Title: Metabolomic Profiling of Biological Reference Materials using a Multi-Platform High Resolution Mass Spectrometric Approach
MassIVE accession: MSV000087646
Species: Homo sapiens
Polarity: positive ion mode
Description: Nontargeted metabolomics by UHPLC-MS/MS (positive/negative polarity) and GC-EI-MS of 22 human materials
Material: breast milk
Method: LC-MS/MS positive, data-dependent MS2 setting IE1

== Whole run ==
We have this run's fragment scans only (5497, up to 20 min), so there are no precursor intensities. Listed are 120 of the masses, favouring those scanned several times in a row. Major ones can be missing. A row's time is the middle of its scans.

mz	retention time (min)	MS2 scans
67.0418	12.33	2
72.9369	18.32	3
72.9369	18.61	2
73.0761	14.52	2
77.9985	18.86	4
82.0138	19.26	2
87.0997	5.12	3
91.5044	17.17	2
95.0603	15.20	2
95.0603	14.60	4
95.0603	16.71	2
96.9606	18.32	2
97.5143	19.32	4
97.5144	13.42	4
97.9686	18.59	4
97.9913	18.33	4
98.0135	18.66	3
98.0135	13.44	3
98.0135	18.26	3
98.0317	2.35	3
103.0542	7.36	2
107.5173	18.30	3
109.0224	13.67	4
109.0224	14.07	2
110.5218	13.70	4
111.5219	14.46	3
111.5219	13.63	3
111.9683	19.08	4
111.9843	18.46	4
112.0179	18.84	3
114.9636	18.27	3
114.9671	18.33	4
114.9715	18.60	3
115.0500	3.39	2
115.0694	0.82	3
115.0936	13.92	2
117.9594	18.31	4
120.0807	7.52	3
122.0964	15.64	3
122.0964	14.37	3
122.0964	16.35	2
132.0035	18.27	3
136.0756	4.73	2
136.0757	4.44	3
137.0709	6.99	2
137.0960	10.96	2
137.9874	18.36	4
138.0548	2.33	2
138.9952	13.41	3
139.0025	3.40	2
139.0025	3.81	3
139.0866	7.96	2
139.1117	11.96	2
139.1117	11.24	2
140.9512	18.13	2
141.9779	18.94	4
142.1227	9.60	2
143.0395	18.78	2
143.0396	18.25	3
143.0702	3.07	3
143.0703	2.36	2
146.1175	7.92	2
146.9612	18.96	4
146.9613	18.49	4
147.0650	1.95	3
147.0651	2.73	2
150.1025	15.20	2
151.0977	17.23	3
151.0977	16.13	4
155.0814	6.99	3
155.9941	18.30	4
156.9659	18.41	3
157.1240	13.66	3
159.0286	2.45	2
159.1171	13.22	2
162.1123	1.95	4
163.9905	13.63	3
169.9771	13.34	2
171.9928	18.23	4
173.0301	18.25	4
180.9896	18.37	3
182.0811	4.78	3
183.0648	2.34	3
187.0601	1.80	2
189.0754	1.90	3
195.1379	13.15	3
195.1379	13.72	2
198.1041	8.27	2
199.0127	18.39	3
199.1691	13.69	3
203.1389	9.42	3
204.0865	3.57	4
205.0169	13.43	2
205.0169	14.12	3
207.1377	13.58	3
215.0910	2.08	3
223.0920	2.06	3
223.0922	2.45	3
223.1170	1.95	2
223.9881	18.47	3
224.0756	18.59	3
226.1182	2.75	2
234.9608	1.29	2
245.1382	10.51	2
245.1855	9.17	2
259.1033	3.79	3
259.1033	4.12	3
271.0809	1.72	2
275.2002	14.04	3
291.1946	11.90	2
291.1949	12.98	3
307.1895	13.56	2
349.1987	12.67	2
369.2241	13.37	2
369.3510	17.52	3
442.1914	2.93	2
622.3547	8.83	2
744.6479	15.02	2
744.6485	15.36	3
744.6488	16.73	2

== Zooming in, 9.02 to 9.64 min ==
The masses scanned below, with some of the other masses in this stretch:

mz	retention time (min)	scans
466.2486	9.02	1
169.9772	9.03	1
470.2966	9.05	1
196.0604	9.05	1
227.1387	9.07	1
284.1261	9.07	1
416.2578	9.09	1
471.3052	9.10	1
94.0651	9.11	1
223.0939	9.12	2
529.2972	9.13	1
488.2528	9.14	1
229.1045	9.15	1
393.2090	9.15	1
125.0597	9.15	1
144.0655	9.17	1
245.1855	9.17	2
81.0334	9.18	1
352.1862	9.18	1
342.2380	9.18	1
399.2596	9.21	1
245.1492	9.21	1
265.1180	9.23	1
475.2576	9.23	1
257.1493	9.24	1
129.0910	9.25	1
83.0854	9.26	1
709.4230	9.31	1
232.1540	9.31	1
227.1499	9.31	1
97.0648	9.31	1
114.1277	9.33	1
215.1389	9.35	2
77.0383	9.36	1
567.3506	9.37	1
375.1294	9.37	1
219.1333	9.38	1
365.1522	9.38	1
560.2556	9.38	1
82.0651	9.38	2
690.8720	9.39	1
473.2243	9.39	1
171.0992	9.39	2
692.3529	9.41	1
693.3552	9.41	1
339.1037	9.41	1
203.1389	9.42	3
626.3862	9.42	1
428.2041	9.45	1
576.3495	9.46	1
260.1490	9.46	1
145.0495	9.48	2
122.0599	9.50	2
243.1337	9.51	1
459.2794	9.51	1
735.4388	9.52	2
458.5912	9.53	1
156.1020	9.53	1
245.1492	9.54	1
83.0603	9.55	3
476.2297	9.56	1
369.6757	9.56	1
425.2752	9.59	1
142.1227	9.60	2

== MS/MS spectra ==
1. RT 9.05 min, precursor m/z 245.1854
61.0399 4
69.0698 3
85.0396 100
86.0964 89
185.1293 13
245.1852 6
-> Likely formula C12H24N2O3 ([M+H]+, ion C12H25N2O3+). Confidence 0.99. Class: Carboxylic acids and derivatives.
Ranked candidates for C12H24N2O3 [M+H]+:
  H-Leu-Ile-OH, CCC(C)C(NC(=O)C(N)CC(C)C)C(=O)O, p=0.08
  Leucylleucine, CC(C)CC(N)C(=O)NC(CC(C)C)C(=O)O, p=0.05
  other, p=0.87
Peak assignments:
  245.1852 C12H25N2O3+ precursor
  185.1293 C9H17N2O2+ (loss of C3H8O)
  86.0964 C5H12N+
  85.0396 C3H5N2O+

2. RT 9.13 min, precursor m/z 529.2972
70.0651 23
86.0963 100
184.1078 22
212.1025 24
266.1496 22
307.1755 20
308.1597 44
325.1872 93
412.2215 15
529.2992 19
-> Likely formula C23H40N6O8 ([M+H]+, ion C23H41N6O8+). Confidence 0.97. Class: Polypeptides.
Ranked candidates for C23H40N6O8 [M+H]+:
  CCC(C)C(NC(=O)C1CCCN1C(=O)C(N)CC(N)=O)C(=O)NC(CO)C(=O)NC(C(=O)O)C(C)C (in silico), p=0.10
  other, p=0.90
Peak assignments:
  529.2992 C23H41N6O8+ precursor
  325.1872 C15H25N4O4+
  308.1597 C15H22N3O4+
  266.1496 C13H20N3O3+
  212.1025 C9H14N3O3+
  184.1078 C8H14N3O2+
  86.0963 C5H12N+
  70.0651 C4H8N+

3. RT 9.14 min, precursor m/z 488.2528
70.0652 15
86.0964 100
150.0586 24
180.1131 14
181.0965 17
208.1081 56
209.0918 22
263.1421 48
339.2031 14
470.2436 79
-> Likely formula C21H37N5O6S ([M+H]+, ion C21H38N5O6S+). Confidence 0.94.
Peak assignments:
  470.2436 C21H36N5O5S+ (loss of H2O)
  339.2031 C16H27N4O4+
  209.0918 C10H13N2O3+
  208.1081 C10H14N3O2+
  181.0965 C9H13N2O2+
  180.1131 C9H14N3O+
  150.0586 C5H12NO2S+
  86.0964 C5H12N+
  70.0652 C4H8N+

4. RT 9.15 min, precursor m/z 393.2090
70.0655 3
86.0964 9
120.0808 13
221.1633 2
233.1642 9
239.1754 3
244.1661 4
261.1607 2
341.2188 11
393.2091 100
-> Fragments with one fitting formula: 120.0808 C8H10N+, 86.0964 C5H12N+, 70.0655 C4H8N+.

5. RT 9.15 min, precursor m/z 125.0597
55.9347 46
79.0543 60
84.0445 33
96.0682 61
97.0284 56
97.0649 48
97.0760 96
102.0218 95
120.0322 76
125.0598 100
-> Likely formula C7H8O2 ([M+H]+, ion C7H9O2+).

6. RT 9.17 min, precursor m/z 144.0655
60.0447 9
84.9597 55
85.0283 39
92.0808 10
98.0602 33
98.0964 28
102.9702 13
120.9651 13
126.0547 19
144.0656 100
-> The ion is C6H10NO3+.

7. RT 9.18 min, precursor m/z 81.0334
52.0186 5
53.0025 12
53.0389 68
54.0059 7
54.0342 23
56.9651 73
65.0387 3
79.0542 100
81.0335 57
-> The ion is C5H5O+.

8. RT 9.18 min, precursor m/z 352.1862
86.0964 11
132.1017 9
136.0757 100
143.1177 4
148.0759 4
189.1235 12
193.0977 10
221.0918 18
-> [M+H]+ of C17H25N3O5; a weak lead is Tyr-Gly-Leu, CC(C)CC(NC(=O)CNC(=O)C(N)Cc1ccc(O)cc1)C(=O)O or something close to it. Confidence 0.52.
Ranked candidates for C17H25N3O5 [M+H]+:
  Tyr-Gly-Leu, CC(C)CC(NC(=O)CNC(=O)C(N)Cc1ccc(O)cc1)C(=O)O, p=0.24
  Tyr-Gly-Ile, CCC(C)C(NC(=O)CNC(=O)C(N)Cc1ccc(O)cc1)C(=O)O, p=0.07
  other, p=0.69
Peak assignments:
  221.0918 C11H13N2O3+
  193.0977 C10H13N2O2+
  189.1235 C8H17N2O3+
  136.0757 C8H10NO+
  132.1017 C6H14NO2+
  86.0964 C5H12N+

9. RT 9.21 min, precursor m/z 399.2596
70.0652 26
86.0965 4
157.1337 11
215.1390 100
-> Likely formula C19H34N4O5 ([M+H]+, ion C19H35N4O5+). Confidence 0.99. Class: Polypeptides.
Ranked candidates for C19H34N4O5 [M+H]+:
  CCC(C)C(NC(=O)C(C)N)C(=O)N1CCCC1C(=O)NC(C(=O)O)C(C)C (in silico), p=0.13
  other, p=0.87
Peak assignments:
  215.1390 C10H19N2O3+
  157.1337 C8H17N2O+
  86.0965 C5H12N+
  70.0652 C4H8N+

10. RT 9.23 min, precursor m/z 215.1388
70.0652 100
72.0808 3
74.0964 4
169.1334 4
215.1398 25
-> The ion is C10H19N2O3+. Confidence 1.00. Class: Carboxylic acids and derivatives.
Peak assignments:
  215.1398 C10H19N2O3+ precursor
  169.1334 C9H17N2O+ (loss of CH2O2)
  74.0964 C4H12N+
  70.0652 C4H8N+

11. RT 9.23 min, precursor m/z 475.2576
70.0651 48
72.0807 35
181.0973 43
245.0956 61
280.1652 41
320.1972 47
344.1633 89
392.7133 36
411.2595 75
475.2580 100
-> Best ion formula, uncertain: C21H39N4O6S+. Confidence 0.57.
Peak assignments:
  475.2580 C21H39N4O6S+ precursor
  411.2595 C20H35N4O5+ (loss of CH4OS)
  344.1633 C15H26N3O4S+
  320.1972 C17H26N3O3+
  280.1652 C14H22N3O3+
  181.0973 C9H13N2O2+
  72.0807 C4H10N+
  70.0651 C4H8N+

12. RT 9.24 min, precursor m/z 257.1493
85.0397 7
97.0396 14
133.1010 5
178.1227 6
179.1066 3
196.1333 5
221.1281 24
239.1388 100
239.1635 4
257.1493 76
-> [M+H]+ of C12H20N2O4; best candidate, uncertain: O=C(O)CCCCCCC1OCC2NC(=O)NC21. Confidence 0.57.
Ranked candidates for C12H20N2O4 [M+H]+:
  O=C(O)CCCCCCC1OCC2NC(=O)NC21, p=0.57
  other, p=0.43
Peak assignments:
  257.1493 C12H21N2O4+ precursor
  239.1388 C12H19N2O3+ (loss of H2O)
  221.1281 C12H17N2O2+ (loss of 2 H2O)
  196.1333 C11H18NO2+ (loss of CH3NO2)
  178.1227 C11H16NO+ (loss of CH5NO3)
  133.1010 C10H13+
  97.0396 C4H5N2O+
  85.0397 C3H5N2O+

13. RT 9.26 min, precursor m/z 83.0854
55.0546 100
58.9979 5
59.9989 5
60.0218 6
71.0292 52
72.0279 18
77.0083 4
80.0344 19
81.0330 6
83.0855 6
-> The ion is C6H11+. Confidence 1.00.
Ranked candidates for C6H12O [M+H-H2O]+:
  3-Hexen-1-ol, CCC=CCCO, p=0.20
  1-hexen-3-ol, C=CC(O)CCC, p=0.08
  Cyclohexanol, OC1CCCCC1, p=0.06
  other, p=0.66
Peak assignments:
  83.0855 C6H11+ precursor
  55.0546 C4H7+ (loss of C2H4)

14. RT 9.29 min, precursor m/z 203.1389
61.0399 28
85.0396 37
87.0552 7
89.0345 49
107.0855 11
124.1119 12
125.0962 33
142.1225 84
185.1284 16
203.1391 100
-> Likely formula C9H18N2O3 ([M+H]+, ion C9H19N2O3+). Confidence 0.87.
Peak assignments:
  203.1391 C9H19N2O3+ precursor
  185.1284 C9H17N2O2+ (loss of H2O)
  142.1225 C8H16NO+ (loss of CH3NO2)
  125.0962 C8H13O+ (loss of CH6N2O2)
  124.1119 C8H14N+ (loss of CH5NO3)
  107.0855 C8H11+
  89.0345 C2H5N2O2+
  87.0552 C3H7N2O+
  85.0396 C3H5N2O+

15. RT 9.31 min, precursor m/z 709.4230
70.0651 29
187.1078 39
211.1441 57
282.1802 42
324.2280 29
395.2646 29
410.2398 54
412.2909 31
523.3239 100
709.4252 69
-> Fragments with one fitting formula: 70.0651 C4H8N+.

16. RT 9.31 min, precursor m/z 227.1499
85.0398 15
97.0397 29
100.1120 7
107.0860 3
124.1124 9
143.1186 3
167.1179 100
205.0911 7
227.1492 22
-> Likely formula C10H18N4O2 ([M+H]+, ion C10H19N4O2+). Confidence 0.95.
Ranked candidates for C10H18N4O2 [M+H]+:
  CCCCCC1NC(=O)NC2NC(=O)NC12 (in silico), p=0.16
  CCCCCC12NC(=O)NC1(C)NC(=O)N2, p=0.05
  other, p=0.79
Peak assignments:
  227.1492 C10H19N4O2+ precursor
  167.1179 C9H15N2O+ (loss of CH4N2O)
  124.1124 C8H14N+
  100.1120 C6H14N+
  97.0397 C4H5N2O+
  85.0398 C3H5N2O+

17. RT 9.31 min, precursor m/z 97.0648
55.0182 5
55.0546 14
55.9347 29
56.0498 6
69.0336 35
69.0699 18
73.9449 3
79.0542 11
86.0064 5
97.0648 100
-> The ion is C6H9O+. Confidence 1.00.
Peak assignments:
  97.0648 C6H9O+ precursor
  79.0542 C6H7+ (loss of H2O)
  69.0699 C5H9+ (loss of CO)
  69.0336 C4H5O+ (loss of C2H4)
  55.0546 C4H7+ (loss of C2H2O)
  55.0182 C3H3O+ (loss of C3H6)

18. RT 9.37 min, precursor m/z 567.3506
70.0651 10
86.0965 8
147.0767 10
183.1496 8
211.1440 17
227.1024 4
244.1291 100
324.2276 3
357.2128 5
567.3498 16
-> Likely formula C27H46N6O7 ([M+H]+, ion C27H47N6O7+). Confidence 0.99.
Ranked candidates for C27H46N6O7 [M+H]+:
  CCC(C)C(NC(=O)C1CCCN1)C(=O)NC(CC(C)C)C(=O)N1CCCC1C(=O)NC(CCC(N)=O)C(=O)O (in silico), p=0.09
  CC(C)CC(N)C(=O)N1CCCC1C(=O)NC(CC(C)C)C(=O)N1CCCC1C(=O)NC(CCC(N)=O)C(=O)O (in silico), p=0.03
  other, p=0.88
Peak assignments:
  567.3498 C27H47N6O7+ precursor
  357.2128 C16H29N4O5+
  244.1291 C10H18N3O4+
  211.1440 C11H19N2O2+
  183.1496 C10H19N2O+
  147.0767 C5H11N2O3+
  86.0965 C5H12N+
  70.0651 C4H8N+

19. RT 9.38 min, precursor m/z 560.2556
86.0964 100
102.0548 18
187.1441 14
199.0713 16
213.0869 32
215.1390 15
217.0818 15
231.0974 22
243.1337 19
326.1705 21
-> Best ion formula, uncertain: C23H38N5O11+. Confidence 0.61.
Peak assignments:
  326.1705 C15H24N3O5+
  243.1337 C11H19N2O4+
  231.0974 C9H15N2O5+
  217.0818 C8H13N2O5+
  215.1390 C10H19N2O3+
  213.0869 C9H13N2O4+
  199.0713 C8H11N2O4+
  187.1441 C9H19N2O2+
  102.0548 C4H8NO2+
  86.0964 C5H12N+

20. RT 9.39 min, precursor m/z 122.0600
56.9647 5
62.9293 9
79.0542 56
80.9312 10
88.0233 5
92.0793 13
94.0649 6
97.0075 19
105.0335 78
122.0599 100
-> The ion is C7H8NO+. Confidence 1.00.
Peak assignments:
  122.0599 C7H8NO+ precursor
  105.0335 C7H5O+ (loss of NH3)
  94.0649 C6H8N+ (loss of CO)
  79.0542 C6H7+ (loss of HNCO)

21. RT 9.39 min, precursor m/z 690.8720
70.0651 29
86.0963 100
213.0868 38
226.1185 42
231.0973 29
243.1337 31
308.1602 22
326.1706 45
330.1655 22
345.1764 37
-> Fragments with one fitting formula: 86.0963 C5H12N+, 70.0651 C4H8N+.

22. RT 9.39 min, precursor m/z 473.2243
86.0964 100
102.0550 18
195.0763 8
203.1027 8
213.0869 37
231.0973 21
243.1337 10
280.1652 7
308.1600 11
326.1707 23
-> Likely formula C20H32N4O9 ([M+H]+, ion C20H33N4O9+). Confidence 0.71.
Peak assignments:
  326.1707 C15H24N3O5+
  308.1600 C15H22N3O4+
  280.1652 C14H22N3O3+
  243.1337 C11H19N2O4+
  231.0973 C9H15N2O5+
  213.0869 C9H13N2O4+
  203.1027 C8H15N2O4+
  195.0763 C9H11N2O3+
  102.0550 C4H8NO2+
  86.0964 C5H12N+

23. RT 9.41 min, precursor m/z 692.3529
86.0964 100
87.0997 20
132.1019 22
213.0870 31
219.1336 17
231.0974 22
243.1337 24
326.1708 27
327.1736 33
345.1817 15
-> Fragments with one fitting formula: 132.1019 C6H14NO2+, 86.0964 C5H12N+.

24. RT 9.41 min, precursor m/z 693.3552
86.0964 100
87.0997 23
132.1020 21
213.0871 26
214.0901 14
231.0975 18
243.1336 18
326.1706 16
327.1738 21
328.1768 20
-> Fragments with one fitting formula: 132.1020 C6H14NO2+, 86.0964 C5H12N+.

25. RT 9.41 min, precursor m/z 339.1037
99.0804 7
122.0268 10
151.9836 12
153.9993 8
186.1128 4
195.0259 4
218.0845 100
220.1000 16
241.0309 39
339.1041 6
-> [M+H]+ of C12H22N2O5S2; best candidate, uncertain: CCCCCC(=O)NC(CSSCC(N)C(=O)O)C(=O)O. Confidence 0.64. Class: Carboxylic acids and derivatives.
Ranked candidates for C12H22N2O5S2 [M+H]+:
  CCCCCC(=O)NC(CSSCC(N)C(=O)O)C(=O)O, p=0.64
  other, p=0.36
Peak assignments:
  339.1041 C12H23N2O5S2+ precursor
  241.0309 C6H13N2O4S2+ (loss of C6H10O)
  220.1000 C9H18NO3S+
  218.0845 C9H16NO3S+
  195.0259 C5H11N2O2S2+
  186.1128 C9H16NO3+
  153.9993 C3H8NO2S2+
  151.9836 C3H6NO2S2+
  122.0268 C3H8NO2S+
  99.0804 C6H11O+

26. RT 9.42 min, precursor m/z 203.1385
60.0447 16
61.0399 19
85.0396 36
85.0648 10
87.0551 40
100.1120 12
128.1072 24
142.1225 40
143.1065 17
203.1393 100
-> The ion is C9H19N2O3+. Confidence 0.99.
Peak assignments:
  203.1393 C9H19N2O3+ precursor
  143.1065 C8H15O2+ (loss of CH4N2O)
  142.1225 C8H16NO+ (loss of CH3NO2)
  128.1072 C7H14NO+ (loss of C2H5NO2)
  100.1120 C6H14N+
  87.0551 C3H7N2O+
  85.0648 C5H9O+
  85.0396 C3H5N2O+
  60.0447 C2H6NO+

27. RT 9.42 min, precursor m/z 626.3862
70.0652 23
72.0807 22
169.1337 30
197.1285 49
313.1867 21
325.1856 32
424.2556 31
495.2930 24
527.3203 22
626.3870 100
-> Fragments with one fitting formula: 169.1337 C9H17N2O+, 72.0807 C4H10N+, 70.0652 C4H8N+.

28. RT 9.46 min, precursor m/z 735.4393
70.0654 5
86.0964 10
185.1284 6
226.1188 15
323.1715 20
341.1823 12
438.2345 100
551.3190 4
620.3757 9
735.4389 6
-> Fragments with one fitting formula: 86.0964 C5H12N+, 70.0654 C4H8N+.

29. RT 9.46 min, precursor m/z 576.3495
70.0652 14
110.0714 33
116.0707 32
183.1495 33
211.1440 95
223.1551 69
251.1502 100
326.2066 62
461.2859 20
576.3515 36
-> Likely formula C28H45N7O6 ([M+H]+, ion C28H46N7O6+). Confidence 0.97.
Ranked candidates for C28H45N7O6 [M+H]+:
  CC(C)CC(NC(=O)C1CCCN1C(=O)C(CC(C)C)NC(=O)C(N)Cc1cnc[nH]1)C(=O)N1CCCC1C(=O)O, p=0.13
  CCC(C)C(NC(=O)C1CCCN1C(=O)C(NC(=O)C(N)Cc1cnc[nH]1)C(C)CC)C(=O)N1CCCC1C(=O)O (in silico), p=0.04
  CCC(C)C(NC(=O)C(N)Cc1cnc[nH]1)C(=O)N1CCCC1C(=O)NC(CC(C)C)C(=O)N1CCCC1C(=O)O (in silico), p=0.03
  other, p=0.80
Peak assignments:
  576.3515 C28H46N7O6+ precursor
  461.2859 C23H37N6O4+
  326.2066 C16H28N3O4+
  251.1502 C12H19N4O2+
  223.1551 C11H19N4O+
  211.1440 C11H19N2O2+
  183.1495 C10H19N2O+
  116.0707 C5H10NO2+
  110.0714 C5H8N3+
  70.0652 C4H8N+

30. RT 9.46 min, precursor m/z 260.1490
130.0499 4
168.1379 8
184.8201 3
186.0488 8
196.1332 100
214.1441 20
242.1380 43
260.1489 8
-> Likely formula C12H21NO5 ([M+H]+, ion C12H22NO5+). Confidence 0.98.
Peak assignments:
  260.1489 C12H22NO5+ precursor
  242.1380 C12H20NO4+ (loss of H2O)
  214.1441 C11H20NO3+ (loss of CH2O2)
  196.1332 C11H18NO2+ (loss of CH2O2 + H2O)
  168.1379 C10H18NO+ (loss of C2H4O4)

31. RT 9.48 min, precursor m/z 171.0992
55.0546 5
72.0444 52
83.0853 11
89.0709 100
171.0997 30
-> No confident match or formula.

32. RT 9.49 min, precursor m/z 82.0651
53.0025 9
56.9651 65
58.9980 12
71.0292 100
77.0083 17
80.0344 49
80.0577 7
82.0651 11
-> The ion is C5H8N+. This ion alone may not settle the call. Much of the strong signal is not assigned to this ion.

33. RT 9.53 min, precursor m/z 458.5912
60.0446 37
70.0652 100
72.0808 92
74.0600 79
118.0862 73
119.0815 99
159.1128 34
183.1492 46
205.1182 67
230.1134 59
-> Fragments with one fitting formula: 159.1128 C7H15N2O2+, 119.0815 C4H11N2O2+, 118.0862 C5H12NO2+, 74.0600 C3H8NO+, 72.0808 C4H10N+, 70.0652 C4H8N+, 60.0446 C2H6NO+.

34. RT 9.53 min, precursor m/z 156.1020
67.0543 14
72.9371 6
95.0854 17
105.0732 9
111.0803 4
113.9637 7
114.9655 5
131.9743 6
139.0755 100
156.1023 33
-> The ion is C8H14NO2+. Confidence 0.99.
Peak assignments:
  156.1023 C8H14NO2+ precursor
  139.0755 C8H11O2+ (loss of NH3)
  111.0803 C7H11O+ (loss of CH3NO)
  95.0854 C7H11+ (loss of CH3NO2)
  67.0543 C5H7+ (loss of C3H7NO2)

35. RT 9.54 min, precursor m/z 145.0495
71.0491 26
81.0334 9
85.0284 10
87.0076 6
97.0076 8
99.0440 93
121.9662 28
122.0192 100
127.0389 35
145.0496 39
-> The ion is C6H9O4+. Confidence 1.00.
Peak assignments:
  145.0496 C6H9O4+ precursor
  127.0389 C6H7O3+ (loss of H2O)
  99.0440 C5H7O2+ (loss of CH2O2)
  87.0076 C3H3O3+ (loss of C3H6O)
  85.0284 C4H5O2+ (loss of C2H4O2)
  81.0334 C5H5O+ (loss of CH2O2 + H2O)
  71.0491 C4H7O+ (loss of C2H2O3)

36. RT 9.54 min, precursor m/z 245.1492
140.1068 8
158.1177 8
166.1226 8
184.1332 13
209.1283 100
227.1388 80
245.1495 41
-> Likely formula C11H20N2O4 ([M+H]+, ion C11H21N2O4+). Confidence 0.98.
Peak assignments:
  245.1495 C11H21N2O4+ precursor
  227.1388 C11H19N2O3+ (loss of H2O)
  209.1283 C11H17N2O2+ (loss of 2 H2O)
  184.1332 C10H18NO2+ (loss of CH3NO2)
  166.1226 C10H16NO+ (loss of CH5NO3)
  158.1177 C8H16NO2+ (loss of C3H5NO2)
  140.1068 C8H14NO+

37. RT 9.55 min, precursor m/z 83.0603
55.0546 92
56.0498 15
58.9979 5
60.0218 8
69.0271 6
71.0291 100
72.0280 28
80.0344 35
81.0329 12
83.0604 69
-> Likely formula C4H6N2 ([M+H]+, ion C4H7N2+).

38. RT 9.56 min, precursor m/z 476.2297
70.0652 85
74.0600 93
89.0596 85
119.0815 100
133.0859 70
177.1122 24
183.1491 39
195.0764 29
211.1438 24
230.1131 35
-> Fragments with one fitting formula: 133.0859 C6H13O3+, 119.0815 C4H11N2O2+, 89.0596 C4H9O2+, 74.0600 C3H8NO+, 70.0652 C4H8N+.

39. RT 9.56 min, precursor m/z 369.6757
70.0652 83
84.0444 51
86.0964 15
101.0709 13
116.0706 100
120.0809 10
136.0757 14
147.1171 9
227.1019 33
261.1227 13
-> Fragments with one fitting formula: 147.1171 C11H15+, 136.0757 C8H10NO+, 120.0809 C8H10N+, 116.0706 C5H10NO2+, 101.0709 C4H9N2O+, 86.0964 C5H12N+, 84.0444 C4H6NO+, 70.0652 C4H8N+.

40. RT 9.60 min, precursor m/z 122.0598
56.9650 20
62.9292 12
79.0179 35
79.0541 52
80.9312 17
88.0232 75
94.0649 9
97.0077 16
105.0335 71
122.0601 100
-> The ion is C7H8NO+. Confidence 1.00.
Ranked candidates:
  Benzamide, NC(=O)c1ccccc1 as [M+H]+, p=0.35
  4-azatricyclo[3.3.0.02,8]oct-6-en-3-one, O=C1NC2C=CC3C1C23 as [M+H]+, p=0.17
  Gabaculine, NC1C=CC=C(C(=O)O)C1 as [M+H-H2O]+, p=0.04
  other, p=0.44
Peak assignments:
  122.0601 C7H8NO+ precursor
  105.0335 C7H5O+ (loss of NH3)
  94.0649 C6H8N+ (loss of CO)
  79.0541 C6H7+ (loss of HNCO)
  79.0179 C5H3O+ (loss of C2H5N)

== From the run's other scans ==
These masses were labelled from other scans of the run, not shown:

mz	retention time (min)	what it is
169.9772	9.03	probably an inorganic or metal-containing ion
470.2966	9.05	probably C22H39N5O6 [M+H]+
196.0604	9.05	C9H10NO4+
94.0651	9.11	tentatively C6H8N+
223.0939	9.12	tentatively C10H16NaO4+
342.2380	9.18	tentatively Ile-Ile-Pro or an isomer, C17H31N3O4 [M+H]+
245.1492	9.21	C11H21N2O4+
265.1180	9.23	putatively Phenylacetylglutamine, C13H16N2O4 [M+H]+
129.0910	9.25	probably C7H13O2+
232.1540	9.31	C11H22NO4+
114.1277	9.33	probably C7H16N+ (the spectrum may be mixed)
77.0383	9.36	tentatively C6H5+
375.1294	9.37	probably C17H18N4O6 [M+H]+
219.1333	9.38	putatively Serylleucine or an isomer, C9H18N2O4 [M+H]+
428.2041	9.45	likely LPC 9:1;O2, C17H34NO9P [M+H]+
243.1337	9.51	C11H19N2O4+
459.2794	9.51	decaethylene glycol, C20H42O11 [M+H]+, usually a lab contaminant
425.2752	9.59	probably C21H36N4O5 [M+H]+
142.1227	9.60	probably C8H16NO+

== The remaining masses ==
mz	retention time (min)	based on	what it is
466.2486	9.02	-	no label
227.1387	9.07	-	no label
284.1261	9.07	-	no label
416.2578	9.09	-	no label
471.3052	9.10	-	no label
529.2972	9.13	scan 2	probably C23H40N6O8 [M+H]+
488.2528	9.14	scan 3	probably C21H37N5O6S [M+H]+
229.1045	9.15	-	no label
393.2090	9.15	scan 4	no label
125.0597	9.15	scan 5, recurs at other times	probably C7H8O2 [M+H]+ (perhaps background, or a peak's tail)
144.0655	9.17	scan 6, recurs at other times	probably C6H10NO3+ (perhaps background, or a peak's tail)
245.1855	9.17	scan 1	probably C12H24N2O3 [M+H]+
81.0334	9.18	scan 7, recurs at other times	probably C5H5O+ (perhaps background, or a peak's tail)
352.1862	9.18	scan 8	tentatively Tyr-Gly-Leu or an isomer, C17H25N3O5 [M+H]+
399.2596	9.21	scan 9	probably C19H34N4O5 [M+H]+
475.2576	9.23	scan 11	tentatively C21H39N4O6S+
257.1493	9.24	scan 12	tentatively O=C(O)CCCCCCC1OCC2NC(=O)NC21, C12H20N2O4 [M+H]+
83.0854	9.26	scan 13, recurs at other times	C6H11+ (perhaps background, or a peak's tail)
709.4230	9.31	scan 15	no label
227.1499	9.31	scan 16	probably C10H18N4O2 [M+H]+
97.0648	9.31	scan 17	C6H9O+
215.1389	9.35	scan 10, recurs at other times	C10H19N2O3+ (perhaps background, or a peak's tail)
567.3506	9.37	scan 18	probably C27H46N6O7 [M+H]+
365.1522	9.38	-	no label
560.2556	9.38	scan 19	tentatively C23H38N5O11+
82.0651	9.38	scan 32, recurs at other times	probably C5H8N+ (the spectrum may be mixed) (perhaps background, or a peak's tail)
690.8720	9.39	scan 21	no label
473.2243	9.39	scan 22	probably C20H32N4O9 [M+H]+
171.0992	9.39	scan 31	no label
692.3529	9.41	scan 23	no label
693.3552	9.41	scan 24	no label
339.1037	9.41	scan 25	tentatively CCCCCC(=O)NC(CSSCC(N)C(=O)O)C(=O)O, C12H22N2O5S2 [M+H]+
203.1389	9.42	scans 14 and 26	probably C9H18N2O3 [M+H]+
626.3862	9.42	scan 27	no label
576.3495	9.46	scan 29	probably C28H45N7O6 [M+H]+
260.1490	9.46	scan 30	probably C12H21NO5 [M+H]+
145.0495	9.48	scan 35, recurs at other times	C6H9O4+ (perhaps background, or a peak's tail)
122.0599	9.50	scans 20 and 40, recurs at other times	C7H8NO+ (perhaps background, or a peak's tail)
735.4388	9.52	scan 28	no label
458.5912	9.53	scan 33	no label
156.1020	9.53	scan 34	C8H14NO2+
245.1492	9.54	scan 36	probably C11H20N2O4 [M+H]+
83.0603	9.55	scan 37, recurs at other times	probably C4H6N2 [M+H]+ (perhaps background, or a peak's tail)
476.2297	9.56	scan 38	no label
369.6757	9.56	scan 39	no label